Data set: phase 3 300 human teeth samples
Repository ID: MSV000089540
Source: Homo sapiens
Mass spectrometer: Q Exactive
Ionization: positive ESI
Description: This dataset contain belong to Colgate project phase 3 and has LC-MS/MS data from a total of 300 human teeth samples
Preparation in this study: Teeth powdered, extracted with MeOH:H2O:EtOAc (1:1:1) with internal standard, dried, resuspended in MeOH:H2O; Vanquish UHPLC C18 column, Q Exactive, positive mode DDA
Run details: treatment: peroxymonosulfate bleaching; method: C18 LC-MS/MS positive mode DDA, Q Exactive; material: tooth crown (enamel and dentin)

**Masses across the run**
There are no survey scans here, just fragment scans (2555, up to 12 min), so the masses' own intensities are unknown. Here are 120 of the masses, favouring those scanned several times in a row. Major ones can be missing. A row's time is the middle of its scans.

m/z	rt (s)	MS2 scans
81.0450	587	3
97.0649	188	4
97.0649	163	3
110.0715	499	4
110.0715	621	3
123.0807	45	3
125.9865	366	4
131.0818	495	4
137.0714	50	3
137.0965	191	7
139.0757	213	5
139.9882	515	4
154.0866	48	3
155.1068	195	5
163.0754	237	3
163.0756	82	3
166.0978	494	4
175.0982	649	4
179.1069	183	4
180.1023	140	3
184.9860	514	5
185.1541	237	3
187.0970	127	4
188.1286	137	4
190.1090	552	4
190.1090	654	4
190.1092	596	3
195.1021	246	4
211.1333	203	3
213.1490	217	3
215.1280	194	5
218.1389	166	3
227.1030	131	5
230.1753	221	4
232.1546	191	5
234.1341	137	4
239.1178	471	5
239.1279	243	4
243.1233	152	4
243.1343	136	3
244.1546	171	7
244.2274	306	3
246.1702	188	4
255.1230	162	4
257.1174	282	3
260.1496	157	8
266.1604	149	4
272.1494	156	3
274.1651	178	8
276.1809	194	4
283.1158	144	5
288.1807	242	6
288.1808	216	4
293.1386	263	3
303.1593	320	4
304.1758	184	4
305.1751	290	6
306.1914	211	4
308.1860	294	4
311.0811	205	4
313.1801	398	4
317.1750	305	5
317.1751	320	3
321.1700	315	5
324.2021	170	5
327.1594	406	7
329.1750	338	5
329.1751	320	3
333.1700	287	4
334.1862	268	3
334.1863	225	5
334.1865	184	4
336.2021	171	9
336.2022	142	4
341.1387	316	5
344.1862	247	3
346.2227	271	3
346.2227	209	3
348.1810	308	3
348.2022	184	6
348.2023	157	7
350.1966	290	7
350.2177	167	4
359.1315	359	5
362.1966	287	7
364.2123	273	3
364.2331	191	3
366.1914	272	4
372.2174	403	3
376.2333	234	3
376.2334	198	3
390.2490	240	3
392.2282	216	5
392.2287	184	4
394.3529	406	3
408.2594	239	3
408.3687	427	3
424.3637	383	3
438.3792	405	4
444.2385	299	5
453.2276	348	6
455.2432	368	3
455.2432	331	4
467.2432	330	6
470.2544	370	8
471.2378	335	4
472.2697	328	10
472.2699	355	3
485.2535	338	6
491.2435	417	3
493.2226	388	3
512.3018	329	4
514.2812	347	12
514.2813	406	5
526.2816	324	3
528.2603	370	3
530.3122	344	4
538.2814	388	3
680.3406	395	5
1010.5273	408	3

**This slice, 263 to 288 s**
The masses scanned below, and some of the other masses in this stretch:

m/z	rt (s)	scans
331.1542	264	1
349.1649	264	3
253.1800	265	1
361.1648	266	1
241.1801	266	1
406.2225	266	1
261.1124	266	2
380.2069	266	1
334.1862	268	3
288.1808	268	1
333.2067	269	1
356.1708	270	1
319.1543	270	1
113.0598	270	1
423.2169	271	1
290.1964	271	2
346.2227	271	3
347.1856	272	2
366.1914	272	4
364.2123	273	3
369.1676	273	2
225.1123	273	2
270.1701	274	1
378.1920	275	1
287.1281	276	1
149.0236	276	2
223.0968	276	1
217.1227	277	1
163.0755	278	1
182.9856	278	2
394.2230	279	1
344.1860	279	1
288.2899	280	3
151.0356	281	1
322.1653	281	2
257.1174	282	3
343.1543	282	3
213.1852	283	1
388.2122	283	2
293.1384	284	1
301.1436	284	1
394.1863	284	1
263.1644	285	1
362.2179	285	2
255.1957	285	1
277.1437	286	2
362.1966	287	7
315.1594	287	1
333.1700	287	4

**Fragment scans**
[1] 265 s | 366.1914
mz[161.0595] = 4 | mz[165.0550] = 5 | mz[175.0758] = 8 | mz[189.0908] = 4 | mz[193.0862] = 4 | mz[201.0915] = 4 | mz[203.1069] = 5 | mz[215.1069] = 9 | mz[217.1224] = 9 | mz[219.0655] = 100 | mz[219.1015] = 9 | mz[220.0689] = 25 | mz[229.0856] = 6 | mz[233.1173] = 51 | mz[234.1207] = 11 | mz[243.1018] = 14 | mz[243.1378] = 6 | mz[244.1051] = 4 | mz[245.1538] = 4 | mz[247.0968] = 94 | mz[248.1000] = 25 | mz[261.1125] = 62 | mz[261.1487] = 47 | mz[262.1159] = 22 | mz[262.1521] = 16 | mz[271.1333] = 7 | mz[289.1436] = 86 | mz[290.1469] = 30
Ion C19H28NO6+, likely [M+NH4]+ of C19H24O6; structure open.
Peak formulas, by exact mass: m/z 289.1436 C17H21O4+ loss of C2H7NO2; m/z 271.1333 C17H19O3+; m/z 261.1487 C16H21O3+; m/z 261.1125 C15H17O4+; m/z 247.0968 C14H15O4+; m/z 245.1538 C16H21O2+; m/z 243.1378 C16H19O2+; m/z 233.1173 C14H17O3+; m/z 219.1015 C13H15O3+; m/z 219.0655 C12H11O4+; m/z 217.1224 C14H17O2+; m/z 215.1069 C14H15O2+; m/z 203.1069 C13H15O2+; m/z 189.0908 C12H13O2+; m/z 175.0758 C11H11O2+; m/z 165.0550 C9H9O3+

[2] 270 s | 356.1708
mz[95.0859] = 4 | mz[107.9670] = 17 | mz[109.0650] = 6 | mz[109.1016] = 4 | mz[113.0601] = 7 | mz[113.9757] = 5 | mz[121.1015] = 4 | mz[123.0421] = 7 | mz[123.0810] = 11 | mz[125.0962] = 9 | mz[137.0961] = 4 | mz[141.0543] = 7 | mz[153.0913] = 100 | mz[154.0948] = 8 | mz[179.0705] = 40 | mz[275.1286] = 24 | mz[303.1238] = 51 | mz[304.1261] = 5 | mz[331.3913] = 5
Precursor loses C8H13NO5 to 153.0913. Formula candidates: C17H26NO7+ 0.68. The first would be C17H22O7 as [M+NH4]+. Assuming C17H26NO7+: assigned product ions: 303.1238 C17H19O5+, 275.1286 C16H19O4+, 179.0705 C10H11O3+, 153.0913 C9H13O2+, 141.0543 C7H9O3+, 137.0961 C9H13O+, 125.0962 C8H13O+, 121.1015 C9H13+, 113.0601 C6H9O2+, 109.1016 C8H13+, 109.0650 C7H9O+.

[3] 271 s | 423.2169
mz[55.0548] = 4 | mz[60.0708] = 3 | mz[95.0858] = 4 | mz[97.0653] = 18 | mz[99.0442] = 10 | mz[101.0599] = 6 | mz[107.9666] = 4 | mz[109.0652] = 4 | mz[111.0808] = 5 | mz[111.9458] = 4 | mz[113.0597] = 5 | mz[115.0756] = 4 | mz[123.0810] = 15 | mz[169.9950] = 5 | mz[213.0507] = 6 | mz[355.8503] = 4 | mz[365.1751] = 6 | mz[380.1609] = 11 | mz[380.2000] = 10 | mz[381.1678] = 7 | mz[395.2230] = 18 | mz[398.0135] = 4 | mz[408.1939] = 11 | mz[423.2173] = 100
Precursor loses CO to 395.2230. Formula candidates: C26H31O5+ 0.79. Assuming C26H31O5+: fragments: 395.2230 C25H31O4+, 365.1751 C23H25O4+, 115.0756 C6H11O2+, 113.0597 C6H9O2+, 111.0808 C7H11O+, 109.0652 C7H9O+, 101.0599 C5H9O2+, 99.0442 C5H7O2+, 97.0653 C6H9O+, 95.0858 C7H11+, 55.0548 C4H7+.

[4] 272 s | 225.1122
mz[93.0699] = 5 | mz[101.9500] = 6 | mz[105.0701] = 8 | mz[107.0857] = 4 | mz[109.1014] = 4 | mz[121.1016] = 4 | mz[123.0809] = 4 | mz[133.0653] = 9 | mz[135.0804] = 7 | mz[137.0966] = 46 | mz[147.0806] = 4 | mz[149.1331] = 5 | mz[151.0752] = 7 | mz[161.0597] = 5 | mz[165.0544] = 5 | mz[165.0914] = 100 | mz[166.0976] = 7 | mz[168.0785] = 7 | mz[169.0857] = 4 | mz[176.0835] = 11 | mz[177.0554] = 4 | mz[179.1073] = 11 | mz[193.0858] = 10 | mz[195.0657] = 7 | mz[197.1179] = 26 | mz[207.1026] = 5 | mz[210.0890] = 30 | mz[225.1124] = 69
Ion formula C12H17O4+; adduct and structure open.
Peak formulas, by exact mass: m/z 225.1124 C12H17O4+ (precursor); m/z 210.0890 C11H14O4+•; m/z 207.1026 C12H15O3+ loss of H2O; m/z 197.1179 C11H17O3+ loss of CO; m/z 195.0657 C10H11O4+ loss of C2H6; m/z 193.0858 C11H13O3+ loss of CH4O; m/z 179.1073 C11H15O2+ loss of CH2O2; m/z 176.0835 C11H12O2+•; m/z 169.0857 C9H13O3+ loss of C3H4O; m/z 165.0914 C10H13O2+ loss of C2H4O2; m/z 165.0544 C9H9O3+ loss of C3H8O; m/z 161.0597 C10H9O2+; m/z 151.0752 C9H11O2+ loss of C3H6O2; m/z 147.0806 C10H11O+ loss of C2H6O3; m/z 137.0966 C9H13O+ loss of C3H4O3; m/z 135.0804 C9H11O+ loss of C3H6O3; m/z 133.0653 C9H9O+ loss of C3H8O3; m/z 109.1014 C8H13+; m/z 107.0857 C8H11+; m/z 105.0701 C8H9+; m/z 93.0699 C7H9+

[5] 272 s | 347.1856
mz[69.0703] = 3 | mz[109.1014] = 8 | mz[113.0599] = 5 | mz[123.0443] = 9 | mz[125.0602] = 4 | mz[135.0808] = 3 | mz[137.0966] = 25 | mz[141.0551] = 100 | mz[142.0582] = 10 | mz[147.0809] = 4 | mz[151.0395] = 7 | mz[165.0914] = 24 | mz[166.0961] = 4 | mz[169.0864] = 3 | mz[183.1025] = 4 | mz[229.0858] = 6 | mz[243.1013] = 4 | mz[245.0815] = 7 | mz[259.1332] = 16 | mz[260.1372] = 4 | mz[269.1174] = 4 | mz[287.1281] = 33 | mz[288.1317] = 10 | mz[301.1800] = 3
Ion formula C20H27O5+; adduct and structure open.
Peak formulas, by exact mass: m/z 287.1281 C17H19O4+ loss of C3H8O; m/z 269.1174 C17H17O3+; m/z 259.1332 C16H19O3+ loss of C4H8O2; m/z 245.0815 C14H13O4+; m/z 243.1013 C15H15O3+; m/z 229.0858 C14H13O3+; m/z 183.1025 C10H15O3+; m/z 165.0914 C10H13O2+; m/z 151.0395 C8H7O3+; m/z 141.0551 C7H9O3+; m/z 137.0966 C9H13O+; m/z 125.0602 C7H9O2+; m/z 123.0443 C7H7O2+; m/z 113.0599 C6H9O2+; m/z 109.1014 C8H13+

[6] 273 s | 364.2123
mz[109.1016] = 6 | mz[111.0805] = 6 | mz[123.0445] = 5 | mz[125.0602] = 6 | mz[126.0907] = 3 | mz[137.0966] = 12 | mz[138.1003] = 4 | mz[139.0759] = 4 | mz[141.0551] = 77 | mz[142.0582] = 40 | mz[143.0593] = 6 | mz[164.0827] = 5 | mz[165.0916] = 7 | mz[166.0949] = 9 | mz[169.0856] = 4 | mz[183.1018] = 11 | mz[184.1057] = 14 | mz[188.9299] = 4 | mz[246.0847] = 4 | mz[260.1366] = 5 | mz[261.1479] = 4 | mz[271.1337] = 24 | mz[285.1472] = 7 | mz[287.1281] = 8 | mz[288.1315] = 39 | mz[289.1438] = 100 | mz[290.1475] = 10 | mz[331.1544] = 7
Ion C20H30NO5+, likely [M+NH4]+ of C20H26O5; structure open.
Peak formulas, by exact mass: m/z 289.1438 C17H21O4+ loss of C3H9NO; m/z 287.1281 C17H19O4+; m/z 271.1337 C17H19O3+; m/z 183.1018 C10H15O3+; m/z 165.0916 C10H13O2+; m/z 141.0551 C7H9O3+; m/z 139.0759 C8H11O2+; m/z 137.0966 C9H13O+; m/z 125.0602 C7H9O2+; m/z 123.0445 C7H7O2+; m/z 111.0805 C7H11O+; m/z 109.1016 C8H13+

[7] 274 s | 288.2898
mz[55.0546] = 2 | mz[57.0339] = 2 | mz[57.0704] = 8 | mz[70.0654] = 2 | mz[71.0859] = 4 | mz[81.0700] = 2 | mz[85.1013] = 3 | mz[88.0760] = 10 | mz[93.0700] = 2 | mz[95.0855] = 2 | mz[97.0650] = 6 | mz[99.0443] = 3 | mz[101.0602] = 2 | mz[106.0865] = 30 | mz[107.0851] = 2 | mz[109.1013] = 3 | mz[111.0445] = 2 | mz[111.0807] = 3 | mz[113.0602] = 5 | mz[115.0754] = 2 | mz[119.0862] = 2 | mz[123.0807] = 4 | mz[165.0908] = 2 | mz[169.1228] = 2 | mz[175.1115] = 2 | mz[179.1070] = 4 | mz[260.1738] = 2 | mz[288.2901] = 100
Ion formula C17H38NO2+; adduct and structure open.
Peak formulas, by exact mass: m/z 288.2901 C17H38NO2+ (precursor); m/z 115.0754 C6H11O2+; m/z 111.0807 C7H11O+; m/z 109.1013 C8H13+; m/z 107.0851 C8H11+; m/z 101.0602 C5H9O2+; m/z 97.0650 C6H9O+; m/z 95.0855 C7H11+; m/z 93.0700 C7H9+; m/z 85.1013 C6H13+; m/z 81.0700 C6H9+; m/z 71.0859 C5H11+; m/z 57.0704 C4H9+; m/z 57.0339 C3H5O+; m/z 55.0546 C4H7+

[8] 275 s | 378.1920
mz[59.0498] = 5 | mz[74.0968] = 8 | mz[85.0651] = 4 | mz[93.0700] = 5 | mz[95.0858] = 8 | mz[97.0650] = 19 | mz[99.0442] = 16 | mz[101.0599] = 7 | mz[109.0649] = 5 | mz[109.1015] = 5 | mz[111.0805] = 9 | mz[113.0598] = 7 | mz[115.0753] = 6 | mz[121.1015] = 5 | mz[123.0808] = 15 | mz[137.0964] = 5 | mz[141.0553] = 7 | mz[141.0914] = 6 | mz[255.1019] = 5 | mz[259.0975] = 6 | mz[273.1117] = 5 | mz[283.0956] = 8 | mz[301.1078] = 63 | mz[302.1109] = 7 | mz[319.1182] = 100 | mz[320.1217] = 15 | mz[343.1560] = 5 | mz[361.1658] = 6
Ion C20H28NO6+, likely [M+NH4]+ of C20H24O6; structure open.
Peak formulas, by exact mass: m/z 361.1658 C20H25O6+ loss of NH3; m/z 343.1560 C20H23O5+ loss of H2O + NH3; m/z 319.1182 C17H19O6+ loss of C3H9N; m/z 301.1078 C17H17O5+; m/z 273.1117 C16H17O4+; m/z 259.0975 C15H15O4+; m/z 141.0914 C8H13O2+; m/z 141.0553 C7H9O3+; m/z 137.0964 C9H13O+; m/z 121.1015 C9H13+; m/z 115.0753 C6H11O2+; m/z 113.0598 C6H9O2+; m/z 111.0805 C7H11O+; m/z 109.1015 C8H13+; m/z 109.0649 C7H9O+; m/z 101.0599 C5H9O2+; m/z 99.0442 C5H7O2+; m/z 97.0650 C6H9O+; m/z 95.0858 C7H11+; m/z 93.0700 C7H9+; m/z 85.0651 C5H9O+; m/z 59.0498 C3H7O+

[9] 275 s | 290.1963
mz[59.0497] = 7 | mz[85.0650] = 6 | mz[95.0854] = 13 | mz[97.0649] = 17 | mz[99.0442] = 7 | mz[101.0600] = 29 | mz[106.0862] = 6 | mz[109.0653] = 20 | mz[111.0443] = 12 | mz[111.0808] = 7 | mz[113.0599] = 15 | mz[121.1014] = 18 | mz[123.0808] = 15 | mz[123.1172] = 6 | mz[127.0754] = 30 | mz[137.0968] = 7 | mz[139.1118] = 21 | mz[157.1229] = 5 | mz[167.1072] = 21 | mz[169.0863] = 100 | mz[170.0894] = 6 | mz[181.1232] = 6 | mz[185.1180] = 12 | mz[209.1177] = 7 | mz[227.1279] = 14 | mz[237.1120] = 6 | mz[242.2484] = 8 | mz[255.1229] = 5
Ion C14H28NO5+, likely [M+NH4]+ of C14H24O5; structure open.
Peak formulas, by exact mass: m/z 227.1279 C12H19O4+; m/z 209.1177 C12H17O3+; m/z 185.1180 C10H17O3+; m/z 181.1232 C11H17O2+; m/z 157.1229 C9H17O2+; m/z 139.1118 C9H15O+; m/z 137.0968 C9H13O+; m/z 127.0754 C7H11O2+; m/z 123.1172 C9H15+; m/z 121.1014 C9H13+; m/z 113.0599 C6H9O2+; m/z 111.0808 C7H11O+; m/z 111.0443 C6H7O2+; m/z 109.0653 C7H9O+; m/z 101.0600 C5H9O2+; m/z 99.0442 C5H7O2+; m/z 97.0649 C6H9O+; m/z 95.0854 C7H11+; m/z 85.0650 C5H9O+; m/z 59.0497 C3H7O+

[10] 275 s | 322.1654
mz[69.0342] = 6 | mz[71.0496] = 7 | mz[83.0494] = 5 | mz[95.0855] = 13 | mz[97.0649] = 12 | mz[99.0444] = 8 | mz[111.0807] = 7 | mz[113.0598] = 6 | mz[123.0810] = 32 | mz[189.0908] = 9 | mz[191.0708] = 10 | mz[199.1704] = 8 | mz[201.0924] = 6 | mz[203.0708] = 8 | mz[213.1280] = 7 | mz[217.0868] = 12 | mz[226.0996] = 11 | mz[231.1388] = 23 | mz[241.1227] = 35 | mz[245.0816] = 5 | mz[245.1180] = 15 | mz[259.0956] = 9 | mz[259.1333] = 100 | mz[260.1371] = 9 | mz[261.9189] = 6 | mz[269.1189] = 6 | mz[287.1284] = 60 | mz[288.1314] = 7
Ion C17H24NO5+, likely [M+NH4]+ of C17H20O5; structure open.
Peak formulas, by exact mass: m/z 287.1284 C17H19O4+ loss of H2O + NH3; m/z 269.1189 C17H17O3+ loss of 2 H2O + NH3; m/z 259.1333 C16H19O3+ loss of CH5NO2; m/z 245.1180 C15H17O3+ loss of C2H7NO2; m/z 245.0816 C14H13O4+; m/z 241.1227 C16H17O2+; m/z 231.1388 C15H19O2+ loss of C2H5NO3; m/z 226.0996 C15H14O2+•; m/z 217.0868 C13H13O3+; m/z 213.1280 C15H17O+; m/z 203.0708 C12H11O3+; m/z 201.0924 C13H13O2+; m/z 191.0708 C11H11O3+; m/z 189.0908 C12H13O2+; m/z 113.0598 C6H9O2+; m/z 111.0807 C7H11O+; m/z 99.0444 C5H7O2+; m/z 97.0649 C6H9O+; m/z 95.0855 C7H11+; m/z 83.0494 C5H7O+; m/z 71.0496 C4H7O+; m/z 69.0342 C4H5O+

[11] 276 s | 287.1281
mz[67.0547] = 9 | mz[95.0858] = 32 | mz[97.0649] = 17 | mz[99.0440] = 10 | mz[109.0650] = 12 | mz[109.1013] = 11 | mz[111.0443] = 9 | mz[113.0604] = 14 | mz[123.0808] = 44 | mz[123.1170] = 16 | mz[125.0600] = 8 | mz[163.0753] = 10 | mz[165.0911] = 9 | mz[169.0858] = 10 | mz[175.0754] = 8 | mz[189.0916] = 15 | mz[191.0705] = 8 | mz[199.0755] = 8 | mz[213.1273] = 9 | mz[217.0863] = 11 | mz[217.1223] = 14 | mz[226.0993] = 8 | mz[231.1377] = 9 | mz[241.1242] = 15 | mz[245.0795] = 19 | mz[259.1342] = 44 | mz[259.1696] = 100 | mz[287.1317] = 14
Ion formula C17H19O4+; adduct and structure open.
Peak formulas, by exact mass: m/z 287.1317 C17H19O4+ (precursor); m/z 259.1342 C16H19O3+ loss of CO; m/z 231.1377 C15H19O2+ loss of C2O2; m/z 217.1223 C14H17O2+ loss of C3H2O2; m/z 217.0863 C13H13O3+ loss of C4H6O; m/z 213.1273 C15H17O+ loss of C2H2O3; m/z 199.0755 C13H11O2+ loss of C4H8O2; m/z 191.0705 C11H11O3+ loss of C6H8O; m/z 189.0916 C12H13O2+ loss of C5H6O2; m/z 175.0754 C11H11O2+; m/z 169.0858 C9H13O3+; m/z 165.0911 C10H13O2+; m/z 163.0753 C10H11O2+; m/z 125.0600 C7H9O2+; m/z 123.1170 C9H15+; m/z 113.0604 C6H9O2+; m/z 111.0443 C6H7O2+; m/z 109.1013 C8H13+; m/z 109.0650 C7H9O+; m/z 99.0440 C5H7O2+; m/z 97.0649 C6H9O+; m/z 95.0858 C7H11+; m/z 67.0547 C5H7+

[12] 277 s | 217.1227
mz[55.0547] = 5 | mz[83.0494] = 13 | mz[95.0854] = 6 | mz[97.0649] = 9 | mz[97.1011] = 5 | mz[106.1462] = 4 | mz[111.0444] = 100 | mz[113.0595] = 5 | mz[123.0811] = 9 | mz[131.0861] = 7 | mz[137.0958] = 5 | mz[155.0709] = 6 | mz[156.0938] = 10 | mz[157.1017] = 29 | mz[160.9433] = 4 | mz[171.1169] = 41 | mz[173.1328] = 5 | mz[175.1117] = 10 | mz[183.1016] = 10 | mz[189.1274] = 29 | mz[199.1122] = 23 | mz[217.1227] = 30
Ion formula C14H17O2+; adduct and structure open.
Peak formulas, by exact mass: m/z 217.1227 C14H17O2+ (precursor); m/z 199.1122 C14H15O+ loss of H2O; m/z 189.1274 C13H17O+ loss of CO; m/z 175.1117 C12H15O+ loss of C2H2O; m/z 173.1328 C13H17+ loss of CO2; m/z 171.1169 C13H15+ loss of CH2O2; m/z 157.1017 C12H13+ loss of C2H4O2; m/z 156.0938 C12H12+•; m/z 137.0958 C9H13O+ loss of C5H4O; m/z 131.0861 C10H11+ loss of C4H6O2; m/z 113.0595 C6H9O2+; m/z 111.0444 C6H7O2+; m/z 97.1011 C7H13+; m/z 97.0649 C6H9O+; m/z 95.0854 C7H11+; m/z 83.0494 C5H7O+; m/z 55.0547 C4H7+

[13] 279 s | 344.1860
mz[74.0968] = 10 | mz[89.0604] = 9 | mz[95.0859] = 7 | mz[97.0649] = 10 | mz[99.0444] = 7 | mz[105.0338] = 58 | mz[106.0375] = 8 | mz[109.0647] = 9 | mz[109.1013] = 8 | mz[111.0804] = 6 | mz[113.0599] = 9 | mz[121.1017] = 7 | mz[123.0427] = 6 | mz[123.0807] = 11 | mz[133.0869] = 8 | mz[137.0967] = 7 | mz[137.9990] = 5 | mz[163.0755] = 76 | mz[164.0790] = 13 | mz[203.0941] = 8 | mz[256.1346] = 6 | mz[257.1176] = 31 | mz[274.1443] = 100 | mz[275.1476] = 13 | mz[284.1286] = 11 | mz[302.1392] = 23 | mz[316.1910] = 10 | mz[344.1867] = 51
Ion formula C20H26NO4+; adduct and structure open.
Peak formulas, by exact mass: m/z 344.1867 C20H26NO4+ (precursor); m/z 316.1910 C19H26NO3+ loss of CO; m/z 302.1392 C17H20NO4+ loss of C3H6; m/z 284.1286 C17H18NO3+ loss of C3H8O; m/z 274.1443 C16H20NO3+ loss of C4H6O; m/z 257.1176 C16H17O3+ loss of C4H9NO; m/z 256.1346 C16H18NO2+ loss of C4H8O2; m/z 163.0755 C10H11O2+; m/z 137.0967 C9H13O+; m/z 121.1017 C9H13+; m/z 113.0599 C6H9O2+; m/z 111.0804 C7H11O+; m/z 109.1013 C8H13+; m/z 109.0647 C7H9O+; m/z 105.0338 C7H5O+; m/z 99.0444 C5H7O2+; m/z 97.0649 C6H9O+; m/z 95.0859 C7H11+; m/z 74.0968 C4H12N+

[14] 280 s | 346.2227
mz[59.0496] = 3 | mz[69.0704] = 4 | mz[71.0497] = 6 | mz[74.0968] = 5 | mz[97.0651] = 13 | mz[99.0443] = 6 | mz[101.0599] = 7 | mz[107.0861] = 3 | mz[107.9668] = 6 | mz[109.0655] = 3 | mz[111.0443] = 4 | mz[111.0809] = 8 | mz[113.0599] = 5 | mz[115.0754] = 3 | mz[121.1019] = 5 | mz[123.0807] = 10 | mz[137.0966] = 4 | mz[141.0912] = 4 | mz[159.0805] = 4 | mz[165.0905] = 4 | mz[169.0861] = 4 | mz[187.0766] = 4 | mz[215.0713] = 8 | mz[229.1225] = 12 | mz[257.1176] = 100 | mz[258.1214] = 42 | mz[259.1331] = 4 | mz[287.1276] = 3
Ion formula C17H32NO6+; adduct and structure open. A better scan would help confirm this. Some main peaks are unassigned, so the spectrum may be mixed.

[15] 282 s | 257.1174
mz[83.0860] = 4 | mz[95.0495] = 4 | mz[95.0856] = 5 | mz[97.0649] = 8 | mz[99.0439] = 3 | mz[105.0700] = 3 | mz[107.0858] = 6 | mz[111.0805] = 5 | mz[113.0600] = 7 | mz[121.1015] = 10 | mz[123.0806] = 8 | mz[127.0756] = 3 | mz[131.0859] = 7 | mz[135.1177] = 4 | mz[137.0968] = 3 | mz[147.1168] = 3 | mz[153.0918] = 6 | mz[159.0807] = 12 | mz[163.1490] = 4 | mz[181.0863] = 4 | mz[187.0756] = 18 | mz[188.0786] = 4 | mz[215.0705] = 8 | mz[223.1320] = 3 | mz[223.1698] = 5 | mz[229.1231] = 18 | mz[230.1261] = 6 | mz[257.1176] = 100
Ion formula C16H17O3+; adduct and structure open.
Peak formulas, by exact mass: m/z 257.1176 C16H17O3+ (precursor); m/z 229.1231 C15H17O2+ loss of CO; m/z 215.0705 C13H11O3+ loss of C3H6; m/z 187.0756 C12H11O2+ loss of C4H6O; m/z 181.0863 C10H13O3+ loss of C6H4; m/z 159.0807 C11H11O+ loss of C5H6O2; m/z 153.0918 C9H13O2+; m/z 137.0968 C9H13O+; m/z 131.0859 C10H11+; m/z 127.0756 C7H11O2+; m/z 121.1015 C9H13+; m/z 113.0600 C6H9O2+; m/z 111.0805 C7H11O+; m/z 107.0858 C8H11+; m/z 105.0700 C8H9+; m/z 99.0439 C5H7O2+; m/z 97.0649 C6H9O+; m/z 95.0856 C7H11+; m/z 95.0495 C6H7O+; m/z 83.0860 C6H11+

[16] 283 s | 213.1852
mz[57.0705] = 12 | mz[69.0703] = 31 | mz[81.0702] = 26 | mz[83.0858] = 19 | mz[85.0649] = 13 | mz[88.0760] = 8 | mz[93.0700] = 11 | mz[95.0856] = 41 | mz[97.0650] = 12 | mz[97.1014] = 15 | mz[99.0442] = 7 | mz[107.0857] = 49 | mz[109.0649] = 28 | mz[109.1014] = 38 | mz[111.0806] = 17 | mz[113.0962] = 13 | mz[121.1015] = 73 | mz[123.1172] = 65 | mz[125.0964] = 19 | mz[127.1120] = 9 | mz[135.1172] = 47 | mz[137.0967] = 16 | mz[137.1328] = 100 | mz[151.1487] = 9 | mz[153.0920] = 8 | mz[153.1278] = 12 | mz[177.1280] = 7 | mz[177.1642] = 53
Ion C13H25O2+, likely [M+H]+ of C13H24O2; structure open.
Peak formulas, by exact mass: m/z 177.1642 C13H21+ loss of 2 H2O; m/z 153.1278 C10H17O+ loss of C3H8O; m/z 151.1487 C11H19+ loss of C2H6O2; m/z 137.1328 C10H17+ loss of C3H8O2; m/z 135.1172 C10H15+; m/z 127.1120 C8H15O+ loss of C5H10O; m/z 125.0964 C8H13O+ loss of C5H12O; m/z 123.1172 C9H15+ loss of C4H10O2; m/z 113.0962 C7H13O+; m/z 111.0806 C7H11O+; m/z 109.1014 C8H13+; m/z 109.0649 C7H9O+; m/z 107.0857 C8H11+; m/z 99.0442 C5H7O2+; m/z 97.1014 C7H13+; m/z 97.0650 C6H9O+; m/z 95.0856 C7H11+; m/z 93.0700 C7H9+; m/z 85.0649 C5H9O+; m/z 83.0858 C6H11+; m/z 81.0702 C6H9+; m/z 69.0703 C5H9+; m/z 57.0705 C4H9+

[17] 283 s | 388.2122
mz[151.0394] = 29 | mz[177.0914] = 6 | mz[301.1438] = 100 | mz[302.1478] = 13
Ion formula probably C22H30NO5+.
Peak formulas, by exact mass: m/z 301.1438 C18H21O4+ loss of C4H9NO; m/z 177.0914 C11H13O2+; m/z 151.0394 C8H7O3+

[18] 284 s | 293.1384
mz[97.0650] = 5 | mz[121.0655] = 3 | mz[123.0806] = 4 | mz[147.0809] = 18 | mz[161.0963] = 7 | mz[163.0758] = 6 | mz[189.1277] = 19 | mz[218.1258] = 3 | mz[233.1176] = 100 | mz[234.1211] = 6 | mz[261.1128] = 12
Ion C16H21O5+, likely [M+H]+ of C16H20O5; structure open.
Peak formulas, by exact mass: m/z 261.1128 C15H17O4+ loss of CH4O; m/z 233.1176 C14H17O3+ loss of C2H4O2; m/z 189.1277 C13H17O+; m/z 163.0758 C10H11O2+; m/z 161.0963 C11H13O+; m/z 147.0809 C10H11O+; m/z 97.0650 C6H9O+

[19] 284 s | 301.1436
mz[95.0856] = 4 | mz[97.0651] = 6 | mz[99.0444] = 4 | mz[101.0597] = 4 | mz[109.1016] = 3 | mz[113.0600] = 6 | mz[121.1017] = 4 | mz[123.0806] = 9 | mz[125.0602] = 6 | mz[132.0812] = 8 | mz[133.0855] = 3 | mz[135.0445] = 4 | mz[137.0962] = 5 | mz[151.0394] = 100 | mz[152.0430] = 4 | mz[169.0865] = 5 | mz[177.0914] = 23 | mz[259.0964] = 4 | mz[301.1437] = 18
Ion C18H21O4+, likely [M+H]+ of C18H20O4; structure open. Likely class: Benzene and substituted derivatives.
Peak formulas, by exact mass: m/z 301.1437 C18H21O4+ (precursor); m/z 259.0964 C15H15O4+ loss of C3H6; m/z 177.0914 C11H13O2+; m/z 169.0865 C9H13O3+; m/z 151.0394 C8H7O3+; m/z 137.0962 C9H13O+; m/z 135.0445 C8H7O2+; m/z 125.0602 C7H9O2+; m/z 113.0600 C6H9O2+; m/z 97.0651 C6H9O+; m/z 95.0856 C7H11+

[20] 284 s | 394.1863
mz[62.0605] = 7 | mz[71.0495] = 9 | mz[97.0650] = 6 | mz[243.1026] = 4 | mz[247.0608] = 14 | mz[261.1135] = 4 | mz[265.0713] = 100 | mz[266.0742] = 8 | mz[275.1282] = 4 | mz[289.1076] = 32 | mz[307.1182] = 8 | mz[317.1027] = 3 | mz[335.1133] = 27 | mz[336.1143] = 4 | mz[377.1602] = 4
Ion formula probably C20H28NO7+.
Peak formulas, by exact mass: m/z 377.1602 C20H25O7+ loss of NH3; m/z 335.1133 C17H19O7+ loss of C3H9N; m/z 307.1182 C16H19O6+ loss of C4H9NO; m/z 289.1076 C16H17O5+; m/z 265.0713 C13H13O6+; m/z 261.1135 C15H17O4+; m/z 247.0608 C13H11O5+; m/z 97.0650 C6H9O+; m/z 71.0495 C4H7O+

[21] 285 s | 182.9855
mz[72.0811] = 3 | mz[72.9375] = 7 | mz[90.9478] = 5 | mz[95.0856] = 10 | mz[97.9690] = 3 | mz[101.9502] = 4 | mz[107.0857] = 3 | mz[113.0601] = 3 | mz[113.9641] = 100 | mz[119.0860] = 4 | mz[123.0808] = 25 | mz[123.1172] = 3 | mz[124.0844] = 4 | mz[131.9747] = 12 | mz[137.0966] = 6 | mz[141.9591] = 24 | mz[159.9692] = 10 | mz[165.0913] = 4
Probably not a sample metabolite as such: iron adduct ion, FeC5H7N2O2+.

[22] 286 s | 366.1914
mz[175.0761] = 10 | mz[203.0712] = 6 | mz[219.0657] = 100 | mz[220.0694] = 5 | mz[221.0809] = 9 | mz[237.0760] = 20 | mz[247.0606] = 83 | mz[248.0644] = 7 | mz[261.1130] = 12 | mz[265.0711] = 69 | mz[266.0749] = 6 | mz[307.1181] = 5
Ion C19H28NO6+, likely [M+NH4]+ of C19H24O6; structure open.
Peak formulas, by exact mass: m/z 307.1181 C16H19O6+ loss of C3H9N; m/z 265.0711 C13H13O6+; m/z 261.1130 C15H17O4+; m/z 237.0760 C12H13O5+; m/z 221.0809 C12H13O4+; m/z 219.0657 C12H11O4+; m/z 203.0712 C12H11O3+; m/z 175.0761 C11H11O2+

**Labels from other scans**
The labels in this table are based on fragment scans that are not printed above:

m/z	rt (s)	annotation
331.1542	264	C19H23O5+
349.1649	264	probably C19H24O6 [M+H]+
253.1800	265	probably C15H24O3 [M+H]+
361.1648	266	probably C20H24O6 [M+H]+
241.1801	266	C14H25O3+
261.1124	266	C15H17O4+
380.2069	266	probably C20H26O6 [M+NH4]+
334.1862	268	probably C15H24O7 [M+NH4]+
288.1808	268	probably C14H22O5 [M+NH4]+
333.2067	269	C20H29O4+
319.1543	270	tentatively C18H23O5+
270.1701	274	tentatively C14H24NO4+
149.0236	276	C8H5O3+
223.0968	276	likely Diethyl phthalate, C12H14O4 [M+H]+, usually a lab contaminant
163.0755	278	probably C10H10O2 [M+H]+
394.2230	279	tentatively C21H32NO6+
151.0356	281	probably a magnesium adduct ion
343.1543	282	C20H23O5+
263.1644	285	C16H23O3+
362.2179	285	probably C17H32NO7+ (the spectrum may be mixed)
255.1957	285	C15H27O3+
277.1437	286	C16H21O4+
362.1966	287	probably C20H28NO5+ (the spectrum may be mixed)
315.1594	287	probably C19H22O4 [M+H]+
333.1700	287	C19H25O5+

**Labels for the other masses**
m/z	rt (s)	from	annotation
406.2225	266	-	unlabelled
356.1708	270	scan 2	unlabelled
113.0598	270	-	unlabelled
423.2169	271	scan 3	unlabelled
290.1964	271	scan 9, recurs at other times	probably C14H24O5 [M+NH4]+ (perhaps background, or a peak's tail)
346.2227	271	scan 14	probably C17H32NO6+ (the spectrum may be mixed)
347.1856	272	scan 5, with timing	probably [M+H]+ of the molecule that gives 364.2123 (C20H26O5)
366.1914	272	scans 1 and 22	probably C19H24O6 [M+NH4]+
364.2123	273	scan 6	probably C20H26O5 [M+NH4]+
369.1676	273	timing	probably [M+Na]+ of the molecule that gives 364.2123 (C20H26O5)
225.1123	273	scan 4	C12H17O4+
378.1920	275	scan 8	probably C20H24O6 [M+NH4]+
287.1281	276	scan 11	C17H19O4+
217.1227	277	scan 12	C14H17O2+
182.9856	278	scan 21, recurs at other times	probably an iron adduct ion (perhaps background, or a peak's tail)
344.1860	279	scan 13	C20H26NO4+
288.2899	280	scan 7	C17H38NO2+
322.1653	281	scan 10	probably C17H20O5 [M+NH4]+
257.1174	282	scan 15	C16H17O3+
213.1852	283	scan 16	probably C13H24O2 [M+H]+
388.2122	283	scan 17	tentatively C22H30NO5+
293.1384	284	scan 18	probably C16H20O5 [M+H]+
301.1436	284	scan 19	probably C18H20O4 [M+H]+
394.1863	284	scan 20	tentatively C20H28NO7+

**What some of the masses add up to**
- At 273 s, 3 masses probably come from one molecule, C20H26O5: 364.2123 [M+NH4]+, 347.1856 [M+H]+ and 369.1676 [M+Na]+.